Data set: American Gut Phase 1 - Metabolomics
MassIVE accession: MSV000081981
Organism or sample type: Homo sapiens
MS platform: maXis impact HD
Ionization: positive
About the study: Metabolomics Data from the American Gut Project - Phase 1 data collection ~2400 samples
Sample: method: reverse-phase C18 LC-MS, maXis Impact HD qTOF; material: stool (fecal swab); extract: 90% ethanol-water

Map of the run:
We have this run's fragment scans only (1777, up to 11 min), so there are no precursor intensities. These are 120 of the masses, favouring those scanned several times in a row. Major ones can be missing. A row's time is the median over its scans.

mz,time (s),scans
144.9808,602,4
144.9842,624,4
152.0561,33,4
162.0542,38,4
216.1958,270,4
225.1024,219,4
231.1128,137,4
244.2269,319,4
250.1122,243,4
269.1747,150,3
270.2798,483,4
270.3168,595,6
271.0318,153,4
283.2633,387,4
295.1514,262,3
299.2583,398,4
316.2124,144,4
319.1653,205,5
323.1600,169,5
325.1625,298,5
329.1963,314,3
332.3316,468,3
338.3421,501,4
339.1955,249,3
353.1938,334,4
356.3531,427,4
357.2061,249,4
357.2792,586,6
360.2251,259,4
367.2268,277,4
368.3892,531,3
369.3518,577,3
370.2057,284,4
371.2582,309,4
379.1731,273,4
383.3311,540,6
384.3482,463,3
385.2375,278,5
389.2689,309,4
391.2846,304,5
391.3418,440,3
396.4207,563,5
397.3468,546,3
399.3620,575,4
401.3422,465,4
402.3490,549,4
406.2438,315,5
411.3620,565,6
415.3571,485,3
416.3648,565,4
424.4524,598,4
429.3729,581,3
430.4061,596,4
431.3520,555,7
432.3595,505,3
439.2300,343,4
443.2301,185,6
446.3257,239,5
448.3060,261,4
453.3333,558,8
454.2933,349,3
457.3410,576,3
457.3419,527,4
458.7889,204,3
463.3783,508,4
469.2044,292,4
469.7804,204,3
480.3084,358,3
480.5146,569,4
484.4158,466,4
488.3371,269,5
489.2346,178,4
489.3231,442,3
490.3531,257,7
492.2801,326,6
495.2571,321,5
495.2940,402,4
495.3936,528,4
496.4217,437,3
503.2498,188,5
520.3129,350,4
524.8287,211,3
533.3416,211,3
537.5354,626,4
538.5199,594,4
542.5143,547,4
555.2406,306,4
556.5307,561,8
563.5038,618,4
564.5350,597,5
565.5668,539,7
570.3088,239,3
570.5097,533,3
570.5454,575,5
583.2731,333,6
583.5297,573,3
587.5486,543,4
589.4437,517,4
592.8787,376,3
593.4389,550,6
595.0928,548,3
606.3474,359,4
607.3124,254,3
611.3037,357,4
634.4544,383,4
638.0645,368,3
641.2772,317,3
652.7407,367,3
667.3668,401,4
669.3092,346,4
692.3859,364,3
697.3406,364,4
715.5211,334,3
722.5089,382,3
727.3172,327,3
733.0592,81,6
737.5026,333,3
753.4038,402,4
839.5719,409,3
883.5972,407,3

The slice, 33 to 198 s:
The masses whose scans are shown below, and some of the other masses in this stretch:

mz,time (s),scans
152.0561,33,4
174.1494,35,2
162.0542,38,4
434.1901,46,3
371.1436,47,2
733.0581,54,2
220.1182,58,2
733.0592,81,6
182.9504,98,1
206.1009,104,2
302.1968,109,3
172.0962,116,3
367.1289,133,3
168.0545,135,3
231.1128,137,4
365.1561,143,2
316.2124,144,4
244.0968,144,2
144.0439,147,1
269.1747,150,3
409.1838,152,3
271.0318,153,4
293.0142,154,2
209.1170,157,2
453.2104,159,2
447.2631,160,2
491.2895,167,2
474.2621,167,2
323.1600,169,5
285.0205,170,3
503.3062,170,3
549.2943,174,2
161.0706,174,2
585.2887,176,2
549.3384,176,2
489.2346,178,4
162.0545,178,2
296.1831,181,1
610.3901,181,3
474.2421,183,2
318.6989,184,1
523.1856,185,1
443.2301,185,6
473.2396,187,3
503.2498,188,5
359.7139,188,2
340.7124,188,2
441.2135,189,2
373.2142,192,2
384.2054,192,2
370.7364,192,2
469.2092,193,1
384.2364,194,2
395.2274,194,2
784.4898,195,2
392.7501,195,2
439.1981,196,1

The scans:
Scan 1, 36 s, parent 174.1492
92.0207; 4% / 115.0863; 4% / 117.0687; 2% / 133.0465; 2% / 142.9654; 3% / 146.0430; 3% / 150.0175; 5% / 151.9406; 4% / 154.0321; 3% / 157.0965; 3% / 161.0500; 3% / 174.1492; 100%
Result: Tentative composition C9H20NO2+.

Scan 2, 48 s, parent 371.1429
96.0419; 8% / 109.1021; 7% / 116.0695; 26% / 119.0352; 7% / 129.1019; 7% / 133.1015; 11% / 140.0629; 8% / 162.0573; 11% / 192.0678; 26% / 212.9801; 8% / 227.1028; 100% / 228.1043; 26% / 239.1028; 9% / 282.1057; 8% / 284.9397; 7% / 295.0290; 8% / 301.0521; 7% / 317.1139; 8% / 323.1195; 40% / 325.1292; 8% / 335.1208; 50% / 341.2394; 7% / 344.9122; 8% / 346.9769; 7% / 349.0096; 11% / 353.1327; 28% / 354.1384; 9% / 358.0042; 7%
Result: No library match. No formula scored well. Precursor loses H2O to 353.1327, 2 H2O to 335.1208. Low-mass fragments fit 133.1015 C10H13+, 116.0695 C5H10NO2+.

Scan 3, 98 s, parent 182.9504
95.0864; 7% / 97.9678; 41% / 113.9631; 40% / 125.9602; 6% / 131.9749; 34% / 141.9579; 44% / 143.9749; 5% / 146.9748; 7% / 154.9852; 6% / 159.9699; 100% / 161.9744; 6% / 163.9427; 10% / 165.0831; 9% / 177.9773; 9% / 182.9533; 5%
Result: Likely inorganic or metal-containing ion. Confidence 0.80.

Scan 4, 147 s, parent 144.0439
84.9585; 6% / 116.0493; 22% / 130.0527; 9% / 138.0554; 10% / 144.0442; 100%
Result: Tentative composition C9H6NO+.

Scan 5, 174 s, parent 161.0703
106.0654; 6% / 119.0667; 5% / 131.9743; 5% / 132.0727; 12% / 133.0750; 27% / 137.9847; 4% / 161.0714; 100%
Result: C9H9N2O+; most likely C9H8N2O as [M+H]+. No structure assigned. A better scan would help confirm this. Confidence 0.89.
Assigned peaks: 161.0714 precursor | 133.0750 C8H9N2+ loss of CO | 106.0654 C7H8N+ loss of C2HNO

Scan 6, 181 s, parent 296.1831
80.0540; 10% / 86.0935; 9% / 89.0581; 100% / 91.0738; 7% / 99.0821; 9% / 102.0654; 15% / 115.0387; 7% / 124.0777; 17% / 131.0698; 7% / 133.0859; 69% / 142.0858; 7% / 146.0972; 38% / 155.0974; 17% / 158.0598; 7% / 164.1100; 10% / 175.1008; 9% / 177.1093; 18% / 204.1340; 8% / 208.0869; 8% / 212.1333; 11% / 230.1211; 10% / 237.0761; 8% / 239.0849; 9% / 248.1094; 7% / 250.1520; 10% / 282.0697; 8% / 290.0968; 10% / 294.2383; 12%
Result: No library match. No formula scored well. Low-mass fragments fit 133.0859 C6H13O3+, 115.0387 C5H7O3+, 102.0654 C3H8N3O+.

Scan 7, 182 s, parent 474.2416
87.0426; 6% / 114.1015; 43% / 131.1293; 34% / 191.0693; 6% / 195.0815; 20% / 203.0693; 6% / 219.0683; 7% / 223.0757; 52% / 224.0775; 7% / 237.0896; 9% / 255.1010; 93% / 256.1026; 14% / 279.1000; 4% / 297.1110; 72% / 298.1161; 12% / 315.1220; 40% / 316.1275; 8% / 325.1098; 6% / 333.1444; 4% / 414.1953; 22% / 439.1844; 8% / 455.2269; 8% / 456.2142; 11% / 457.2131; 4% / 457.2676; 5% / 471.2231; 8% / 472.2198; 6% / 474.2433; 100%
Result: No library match. Ranked ion formulas (unconfirmed): C25H36N3O4S+ 0.51. The first would be C25H35N3O4S as [M+H]+. Under C25H36N3O4S+: assigned ions: 457.2131 C25H33N2O4S+, 297.1110 C18H17O4+, 279.1000 C18H15O3+, 255.1010 C16H15O3+, 219.0683 C9H15O4S+, 203.0693 C12H11O3+, 191.0693 C11H11O3+, 114.1015 C5H12N3+.

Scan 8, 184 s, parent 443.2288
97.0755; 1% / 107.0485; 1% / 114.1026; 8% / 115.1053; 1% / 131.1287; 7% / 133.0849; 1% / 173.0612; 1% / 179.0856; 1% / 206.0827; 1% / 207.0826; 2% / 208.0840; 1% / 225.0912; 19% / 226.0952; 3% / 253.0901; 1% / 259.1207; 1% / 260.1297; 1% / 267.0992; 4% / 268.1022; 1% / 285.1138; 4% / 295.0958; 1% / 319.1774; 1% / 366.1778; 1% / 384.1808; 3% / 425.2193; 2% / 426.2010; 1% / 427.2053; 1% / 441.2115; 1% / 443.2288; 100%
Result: C23H31N4O5+; most likely C23H30N4O5 as [M+H]+. No structure assigned. Confidence 0.90.
Assigned peaks: 443.2288 precursor | 426.2010 C23H28N3O5+ loss of NH3 | 425.2193 C23H29N4O4+ loss of H2O | 384.1808 C22H26NO5+ loss of CH5N3 | 295.0958 C18H15O4+ loss of C5H16N4O | 285.1138 C20H15NO+• | 267.0992 C15H13N3O2+• | 225.0912 C15H13O2+ | 179.0856 C14H11+ | 131.1287 C5H15N4+ | 114.1026 C5H12N3+ | 97.0755 C5H9N2+

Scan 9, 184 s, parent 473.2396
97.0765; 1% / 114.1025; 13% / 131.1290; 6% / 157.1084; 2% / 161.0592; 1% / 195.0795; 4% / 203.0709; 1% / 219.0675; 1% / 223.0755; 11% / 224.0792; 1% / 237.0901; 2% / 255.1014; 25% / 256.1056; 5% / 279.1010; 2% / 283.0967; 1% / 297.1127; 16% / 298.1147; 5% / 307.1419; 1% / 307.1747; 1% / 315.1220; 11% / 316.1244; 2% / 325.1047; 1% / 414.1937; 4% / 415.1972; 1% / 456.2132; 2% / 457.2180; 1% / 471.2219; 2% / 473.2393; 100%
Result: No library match. Ranked ion formulas (unconfirmed): C24H33N4O6+ 0.61. The first would be C24H32N4O6 as [M+H]+. Under C24H33N4O6+: peaks explained: 456.2132 C24H30N3O6+, 315.1220 C18H19O5+, 307.1747 C15H23N4O3+, 307.1419 C19H19N2O2+, 297.1127 C18H17O4+, 283.0967 C17H15O4+, 279.1010 C18H15O3+, 255.1014 C16H15O3+, 237.0901 C16H13O2+, 223.0755 C15H11O2+, 203.0709 C12H11O3+, 195.0795 C14H11O+, 161.0592 C10H9O2+, 157.1084 C6H13N4O+, 131.1290 C5H15N4+, 114.1025 C5H12N3+, 97.0765 C5H9N2+.

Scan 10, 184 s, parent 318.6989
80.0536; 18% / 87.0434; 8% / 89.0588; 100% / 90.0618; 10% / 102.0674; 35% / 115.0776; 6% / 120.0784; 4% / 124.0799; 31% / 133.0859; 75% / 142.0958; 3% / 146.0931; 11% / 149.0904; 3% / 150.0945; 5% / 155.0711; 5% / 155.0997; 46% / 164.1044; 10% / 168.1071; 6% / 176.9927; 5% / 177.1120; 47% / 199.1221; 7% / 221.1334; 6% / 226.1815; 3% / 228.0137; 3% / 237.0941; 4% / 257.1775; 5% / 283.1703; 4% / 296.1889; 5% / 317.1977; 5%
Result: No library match. No formula scored well. Low-mass fragments fit 89.0588 C4H9O2+, 87.0434 C4H7O2+.

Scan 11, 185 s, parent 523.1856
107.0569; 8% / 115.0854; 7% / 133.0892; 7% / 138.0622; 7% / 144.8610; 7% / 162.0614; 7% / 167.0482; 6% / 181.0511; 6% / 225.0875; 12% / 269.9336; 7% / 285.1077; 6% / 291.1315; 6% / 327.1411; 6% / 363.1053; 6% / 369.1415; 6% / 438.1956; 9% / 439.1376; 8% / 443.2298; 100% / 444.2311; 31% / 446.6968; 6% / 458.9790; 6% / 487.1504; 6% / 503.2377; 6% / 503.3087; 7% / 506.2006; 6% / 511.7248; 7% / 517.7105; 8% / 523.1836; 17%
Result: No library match. No formula scored well. Precursor loses SO3 to 443.2298. Low-mass fragments fit 115.0854 C5H11N2O+.

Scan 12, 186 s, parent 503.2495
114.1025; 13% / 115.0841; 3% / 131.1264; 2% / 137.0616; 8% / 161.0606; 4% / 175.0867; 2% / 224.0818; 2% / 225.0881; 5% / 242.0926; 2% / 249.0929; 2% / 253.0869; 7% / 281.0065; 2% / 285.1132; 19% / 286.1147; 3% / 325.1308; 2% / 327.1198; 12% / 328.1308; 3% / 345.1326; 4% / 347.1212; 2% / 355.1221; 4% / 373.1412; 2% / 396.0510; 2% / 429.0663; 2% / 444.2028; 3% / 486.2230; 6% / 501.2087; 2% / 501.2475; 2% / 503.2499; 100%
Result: Tentative composition C25H35N4O7+. A better scan would help confirm this. Confidence 0.72.
Assigned peaks: 503.2499 precursor | 486.2230 C25H32N3O7+ loss of NH3 | 444.2028 C24H30NO7+ loss of CH5N3 | 355.1221 C14H19N4O7+ loss of C11H16 | 347.1212 C17H19N2O6+ loss of C8H16N2O | 345.1326 C19H21O6+ loss of C6H14N4O | 328.1308 C22H18NO2+ | 327.1198 C14H19N2O7+ loss of C11H16N2 | 285.1132 C17H17O4+ | 253.0869 C16H13O3+ | 242.0926 C13H12N3O2+ | 225.0881 C13H11N3O+• | 224.0818 C13H10N3O+ | 175.0867 C10H11N2O+ | 114.1025 C5H12N3+

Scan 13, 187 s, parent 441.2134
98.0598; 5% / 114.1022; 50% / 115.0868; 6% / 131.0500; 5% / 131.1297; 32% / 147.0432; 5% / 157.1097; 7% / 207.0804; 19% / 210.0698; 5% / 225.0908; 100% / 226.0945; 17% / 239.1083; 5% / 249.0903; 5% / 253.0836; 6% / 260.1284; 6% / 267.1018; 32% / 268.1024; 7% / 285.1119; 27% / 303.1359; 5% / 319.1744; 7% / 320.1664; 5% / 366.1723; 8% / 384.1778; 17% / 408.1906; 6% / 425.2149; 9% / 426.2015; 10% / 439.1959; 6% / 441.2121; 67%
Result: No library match. Ranked ion formulas (unconfirmed): C23H29N4O5+ 0.31. Low-mass fragments fit 131.1297 C5H15N4+, 115.0868 C5H11N2O+, 114.1022 C5H12N3+.

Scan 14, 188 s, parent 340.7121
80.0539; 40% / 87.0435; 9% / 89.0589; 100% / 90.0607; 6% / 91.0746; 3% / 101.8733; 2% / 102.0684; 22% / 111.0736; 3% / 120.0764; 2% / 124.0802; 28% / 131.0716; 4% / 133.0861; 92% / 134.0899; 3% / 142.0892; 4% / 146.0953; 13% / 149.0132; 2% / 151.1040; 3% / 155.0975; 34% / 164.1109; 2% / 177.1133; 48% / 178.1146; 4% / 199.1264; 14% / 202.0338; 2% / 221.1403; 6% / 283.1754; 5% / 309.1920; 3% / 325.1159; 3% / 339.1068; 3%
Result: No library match. No formula scored well. Low-mass fragments fit 133.0861 C6H13O3+, 89.0589 C4H9O2+, 87.0435 C4H7O2+.

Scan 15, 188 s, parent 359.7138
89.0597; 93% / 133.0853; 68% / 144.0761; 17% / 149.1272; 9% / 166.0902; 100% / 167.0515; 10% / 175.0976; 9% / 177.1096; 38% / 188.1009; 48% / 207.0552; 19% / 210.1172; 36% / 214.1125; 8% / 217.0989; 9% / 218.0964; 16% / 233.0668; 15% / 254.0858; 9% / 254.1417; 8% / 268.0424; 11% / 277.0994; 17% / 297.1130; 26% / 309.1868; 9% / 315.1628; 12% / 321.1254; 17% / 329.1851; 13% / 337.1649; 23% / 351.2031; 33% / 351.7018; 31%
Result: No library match. No formula scored well. Low-mass fragments fit 149.1272 C6H17N2O2+, 144.0761 C5H10N3O2+, 89.0597 C4H9O2+.

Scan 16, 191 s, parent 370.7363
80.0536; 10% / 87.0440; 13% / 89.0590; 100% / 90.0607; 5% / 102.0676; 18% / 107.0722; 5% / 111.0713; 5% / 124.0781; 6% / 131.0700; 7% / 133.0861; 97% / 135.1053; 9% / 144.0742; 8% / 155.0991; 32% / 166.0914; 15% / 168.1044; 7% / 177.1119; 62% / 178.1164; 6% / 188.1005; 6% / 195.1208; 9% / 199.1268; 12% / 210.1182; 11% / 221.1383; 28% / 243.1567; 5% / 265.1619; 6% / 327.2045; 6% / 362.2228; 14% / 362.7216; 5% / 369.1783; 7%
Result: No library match. No formula scored well. Low-mass fragments fit 133.0861 C6H13O3+, 89.0590 C4H9O2+, 87.0440 C4H7O2+.

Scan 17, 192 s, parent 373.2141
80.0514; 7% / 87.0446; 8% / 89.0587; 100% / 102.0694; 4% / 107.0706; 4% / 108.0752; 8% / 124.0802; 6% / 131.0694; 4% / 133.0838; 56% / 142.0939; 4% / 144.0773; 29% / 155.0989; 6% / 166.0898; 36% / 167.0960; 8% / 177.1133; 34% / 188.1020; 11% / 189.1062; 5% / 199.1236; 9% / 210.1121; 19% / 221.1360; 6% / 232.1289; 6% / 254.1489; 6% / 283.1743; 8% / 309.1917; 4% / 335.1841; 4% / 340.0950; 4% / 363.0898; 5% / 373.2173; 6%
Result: Reads as magnesium adduct ion (MgC11H33N4O8+). Confidence 0.58.

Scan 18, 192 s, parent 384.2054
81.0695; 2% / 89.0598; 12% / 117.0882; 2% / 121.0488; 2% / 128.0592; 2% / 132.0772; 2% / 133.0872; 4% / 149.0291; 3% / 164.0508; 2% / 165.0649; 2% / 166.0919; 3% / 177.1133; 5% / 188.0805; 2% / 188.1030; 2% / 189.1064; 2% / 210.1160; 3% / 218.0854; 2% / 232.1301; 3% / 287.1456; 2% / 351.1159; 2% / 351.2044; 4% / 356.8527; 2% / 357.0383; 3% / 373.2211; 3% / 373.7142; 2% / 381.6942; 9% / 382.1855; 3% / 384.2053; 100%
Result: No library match. No formula scored well. Low-mass fragments fit 89.0598 C4H9O2+, 81.0695 C6H9+.

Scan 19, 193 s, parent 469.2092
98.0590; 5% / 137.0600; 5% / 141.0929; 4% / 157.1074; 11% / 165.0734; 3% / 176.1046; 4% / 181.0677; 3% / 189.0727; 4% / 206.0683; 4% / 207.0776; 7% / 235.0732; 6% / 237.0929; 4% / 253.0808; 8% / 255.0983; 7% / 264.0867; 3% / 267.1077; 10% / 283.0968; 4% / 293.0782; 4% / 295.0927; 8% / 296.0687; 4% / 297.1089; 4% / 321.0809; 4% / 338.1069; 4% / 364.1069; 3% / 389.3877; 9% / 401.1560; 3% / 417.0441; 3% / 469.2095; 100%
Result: Tentative composition C24H29N4O6+. A better scan would help confirm this. Confidence 0.57.
Assigned peaks: 469.2095 precursor | 401.1560 C20H23N3O6+• | 364.1069 C20H16N2O5+• | 321.0809 C13H13N4O6+ loss of C11H16 | 297.1089 C13H17N2O6+ loss of C11H12N2 | 296.0687 C17H12O5+• | 295.0927 C13H15N2O6+ loss of C11H14N2 | 293.0782 C16H11N3O3+• | 283.0968 C17H15O4+ loss of C7H14N4O2 | 267.1077 C11H15N4O4+ | 264.0867 C13H14NO5+ | 255.0983 C11H15N2O5+ | 253.0808 C11H13N2O5+ | 235.0732 C14H9N3O+• | 207.0776 C13H9N3+• | 206.0683 C10H10N2O3+• | 157.1074 C6H13N4O+ | 137.0600 C8H9O2+ | 98.0590 C5H8NO+

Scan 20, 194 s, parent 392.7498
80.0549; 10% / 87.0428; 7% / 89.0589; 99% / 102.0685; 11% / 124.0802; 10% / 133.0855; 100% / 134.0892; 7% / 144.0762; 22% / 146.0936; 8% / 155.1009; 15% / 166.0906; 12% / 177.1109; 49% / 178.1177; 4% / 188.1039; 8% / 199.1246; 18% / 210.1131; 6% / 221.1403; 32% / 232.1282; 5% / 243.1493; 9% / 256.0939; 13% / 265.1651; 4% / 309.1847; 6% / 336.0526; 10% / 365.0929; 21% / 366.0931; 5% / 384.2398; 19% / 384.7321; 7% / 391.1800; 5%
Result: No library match. No formula scored well. Low-mass fragments fit 144.0762 C5H10N3O2+, 89.0589 C4H9O2+.

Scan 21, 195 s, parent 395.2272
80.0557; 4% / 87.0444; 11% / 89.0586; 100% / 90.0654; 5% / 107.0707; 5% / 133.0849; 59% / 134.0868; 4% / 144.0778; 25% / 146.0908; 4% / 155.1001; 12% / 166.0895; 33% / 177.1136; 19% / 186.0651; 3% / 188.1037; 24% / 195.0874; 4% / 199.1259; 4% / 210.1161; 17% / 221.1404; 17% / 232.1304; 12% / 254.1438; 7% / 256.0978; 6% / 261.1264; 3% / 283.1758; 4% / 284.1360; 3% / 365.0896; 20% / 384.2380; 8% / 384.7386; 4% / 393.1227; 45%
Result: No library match. No formula scored well. Low-mass fragments fit 89.0586 C4H9O2+, 87.0444 C4H7O2+.

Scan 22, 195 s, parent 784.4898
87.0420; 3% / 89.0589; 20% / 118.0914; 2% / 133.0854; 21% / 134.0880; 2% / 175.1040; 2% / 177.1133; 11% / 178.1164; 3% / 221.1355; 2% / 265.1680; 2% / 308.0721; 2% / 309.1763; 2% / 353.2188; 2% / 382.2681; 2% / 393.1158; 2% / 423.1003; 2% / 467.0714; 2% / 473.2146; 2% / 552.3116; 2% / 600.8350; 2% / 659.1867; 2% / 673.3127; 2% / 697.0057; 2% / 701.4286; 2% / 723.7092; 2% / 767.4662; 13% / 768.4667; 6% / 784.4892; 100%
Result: [M+NH4]+ of C34H70O18, probably HO-PEG17-OH, OCCOCCOCCOCCOCCOCCOCCOCCOCCOCCOCCOCCOCCOCCOCCOCCOCCO. A better scan would help confirm this. Confidence 0.81.
Possible structures for C34H70O18 [M+NH4]+ (probability): 0.81 HO-PEG17-OH, OCCOCCOCCOCCOCCOCCOCCOCCOCCOCCOCCOCCOCCOCCOCCOCCOCCO | 0.19 other
Assigned peaks: 784.4892 precursor | 767.4662 C34H71O18+ loss of NH3 | 701.4286 C33H65O15+ | 393.1158 C19H21O9+ | 353.2188 C19H31NO5+• | 133.0854 C6H13O3+ | 89.0589 C4H9O2+

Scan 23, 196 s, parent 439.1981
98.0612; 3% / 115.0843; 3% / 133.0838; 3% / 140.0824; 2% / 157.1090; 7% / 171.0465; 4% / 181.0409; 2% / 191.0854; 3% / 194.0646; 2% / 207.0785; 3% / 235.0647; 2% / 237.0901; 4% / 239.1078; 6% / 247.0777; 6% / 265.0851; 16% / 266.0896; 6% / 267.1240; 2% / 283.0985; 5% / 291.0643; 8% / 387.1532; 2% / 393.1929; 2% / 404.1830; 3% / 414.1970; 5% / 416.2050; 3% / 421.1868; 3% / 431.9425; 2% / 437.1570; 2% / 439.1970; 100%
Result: Tentative composition C23H27N4O5+. Confidence 0.82.
Possible structures for C23H26N4O5 [M+H]+ (probability): 0.09 NC(N)=NCCCCNC(=O)C1c2cc(C=CC(=O)O)ccc2OC1c1ccc(O)cc1 | 0.06 NC(N)=NCCCCNC(=O)C=Cc1ccc2c(c1)C(C(=O)O)C(c1ccc(O)cc1)O2 | 0.03 N=C(N)NCCCC(NC(=O)C(C=Cc1ccc(O)cc1)=Cc1ccc(O)cc1)C(=O)O (in silico) | 0.03 NC(N)=NCCCCNC(=CC=O)c1ccc2c(c1)C(C(=O)O)C(c1ccc(O)cc1)O2 | 0.79 other
Assigned peaks: 439.1970 precursor | 421.1868 C23H25N4O4+ loss of H2O | 404.1830 C23H24N4O3+• | 393.1929 C22H25N4O3+ loss of CH2O2 | 291.0643 C18H11O4+ loss of C5H16N4O | 283.0985 C20H13NO+• | 267.1240 C15H15N4O+ loss of C8H12O4 | 265.0851 C17H13O3+ loss of C6H14N4O2 | 237.0901 C16H13O2+ | 207.0785 C13H9N3+• | 191.0854 C15H11+ | 157.1090 C6H13N4O+ | 140.0824 C6H10N3O+

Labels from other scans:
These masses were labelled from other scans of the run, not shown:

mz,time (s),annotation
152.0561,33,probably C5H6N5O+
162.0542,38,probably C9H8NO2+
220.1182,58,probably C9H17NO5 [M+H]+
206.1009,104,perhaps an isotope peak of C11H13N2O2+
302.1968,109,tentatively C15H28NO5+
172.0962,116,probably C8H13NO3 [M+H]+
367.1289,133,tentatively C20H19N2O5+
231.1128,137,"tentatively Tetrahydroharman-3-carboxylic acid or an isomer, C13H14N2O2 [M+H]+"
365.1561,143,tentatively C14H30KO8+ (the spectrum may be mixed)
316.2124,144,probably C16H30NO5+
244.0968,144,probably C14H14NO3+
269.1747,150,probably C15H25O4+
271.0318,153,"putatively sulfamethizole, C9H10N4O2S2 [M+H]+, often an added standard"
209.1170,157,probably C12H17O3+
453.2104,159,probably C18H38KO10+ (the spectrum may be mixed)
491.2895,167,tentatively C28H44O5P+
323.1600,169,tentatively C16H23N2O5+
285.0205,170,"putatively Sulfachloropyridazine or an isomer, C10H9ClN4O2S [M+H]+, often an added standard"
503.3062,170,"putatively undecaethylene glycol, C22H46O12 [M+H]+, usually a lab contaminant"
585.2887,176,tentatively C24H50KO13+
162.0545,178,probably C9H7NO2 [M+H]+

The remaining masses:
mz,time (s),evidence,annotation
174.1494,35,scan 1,tentatively C9H20NO2+
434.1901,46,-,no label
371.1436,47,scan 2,no label
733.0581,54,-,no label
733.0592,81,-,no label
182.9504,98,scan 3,probably an inorganic or metal-containing ion
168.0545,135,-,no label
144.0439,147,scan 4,tentatively C9H6NO+
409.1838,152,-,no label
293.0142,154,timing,"probably [M+Na]+ of the molecule that gives 271.0318 (putatively sulfamethizole), often an added standard"
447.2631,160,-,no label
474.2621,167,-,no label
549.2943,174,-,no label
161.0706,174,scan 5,probably C9H8N2O [M+H]+
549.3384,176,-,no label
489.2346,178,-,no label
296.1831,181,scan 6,no label
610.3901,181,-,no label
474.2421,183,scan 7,no label
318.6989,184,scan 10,no label
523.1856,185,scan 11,no label
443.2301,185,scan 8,probably C23H30N4O5 [M+H]+
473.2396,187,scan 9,no label
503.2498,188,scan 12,tentatively C25H35N4O7+
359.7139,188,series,"likely a PEG-type polymer or detergent, one of a series 44.026 Da apart in neutral mass"
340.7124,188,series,"likely a PEG-type polymer or detergent, one of a series 44.026 Da apart in neutral mass"
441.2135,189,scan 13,no label
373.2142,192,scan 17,probably a magnesium adduct ion
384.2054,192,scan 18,no label
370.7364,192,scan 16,no label
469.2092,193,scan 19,tentatively C24H29N4O6+
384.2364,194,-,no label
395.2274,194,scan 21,no label
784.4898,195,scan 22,"likely HO-PEG17-OH, C34H70O18 [M+NH4]+, usually a lab contaminant"
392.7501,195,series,"likely a PEG-type polymer or detergent, one of a series 44.026 Da apart in neutral mass"
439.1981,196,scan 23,tentatively C23H27N4O5+

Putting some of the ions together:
- At 153 s, 2 masses probably come from one molecule, putatively sulfamethizole (C9H10N4O2S2), often an added standard: 271.0318 [M+H]+ and 293.0142 [M+Na]+.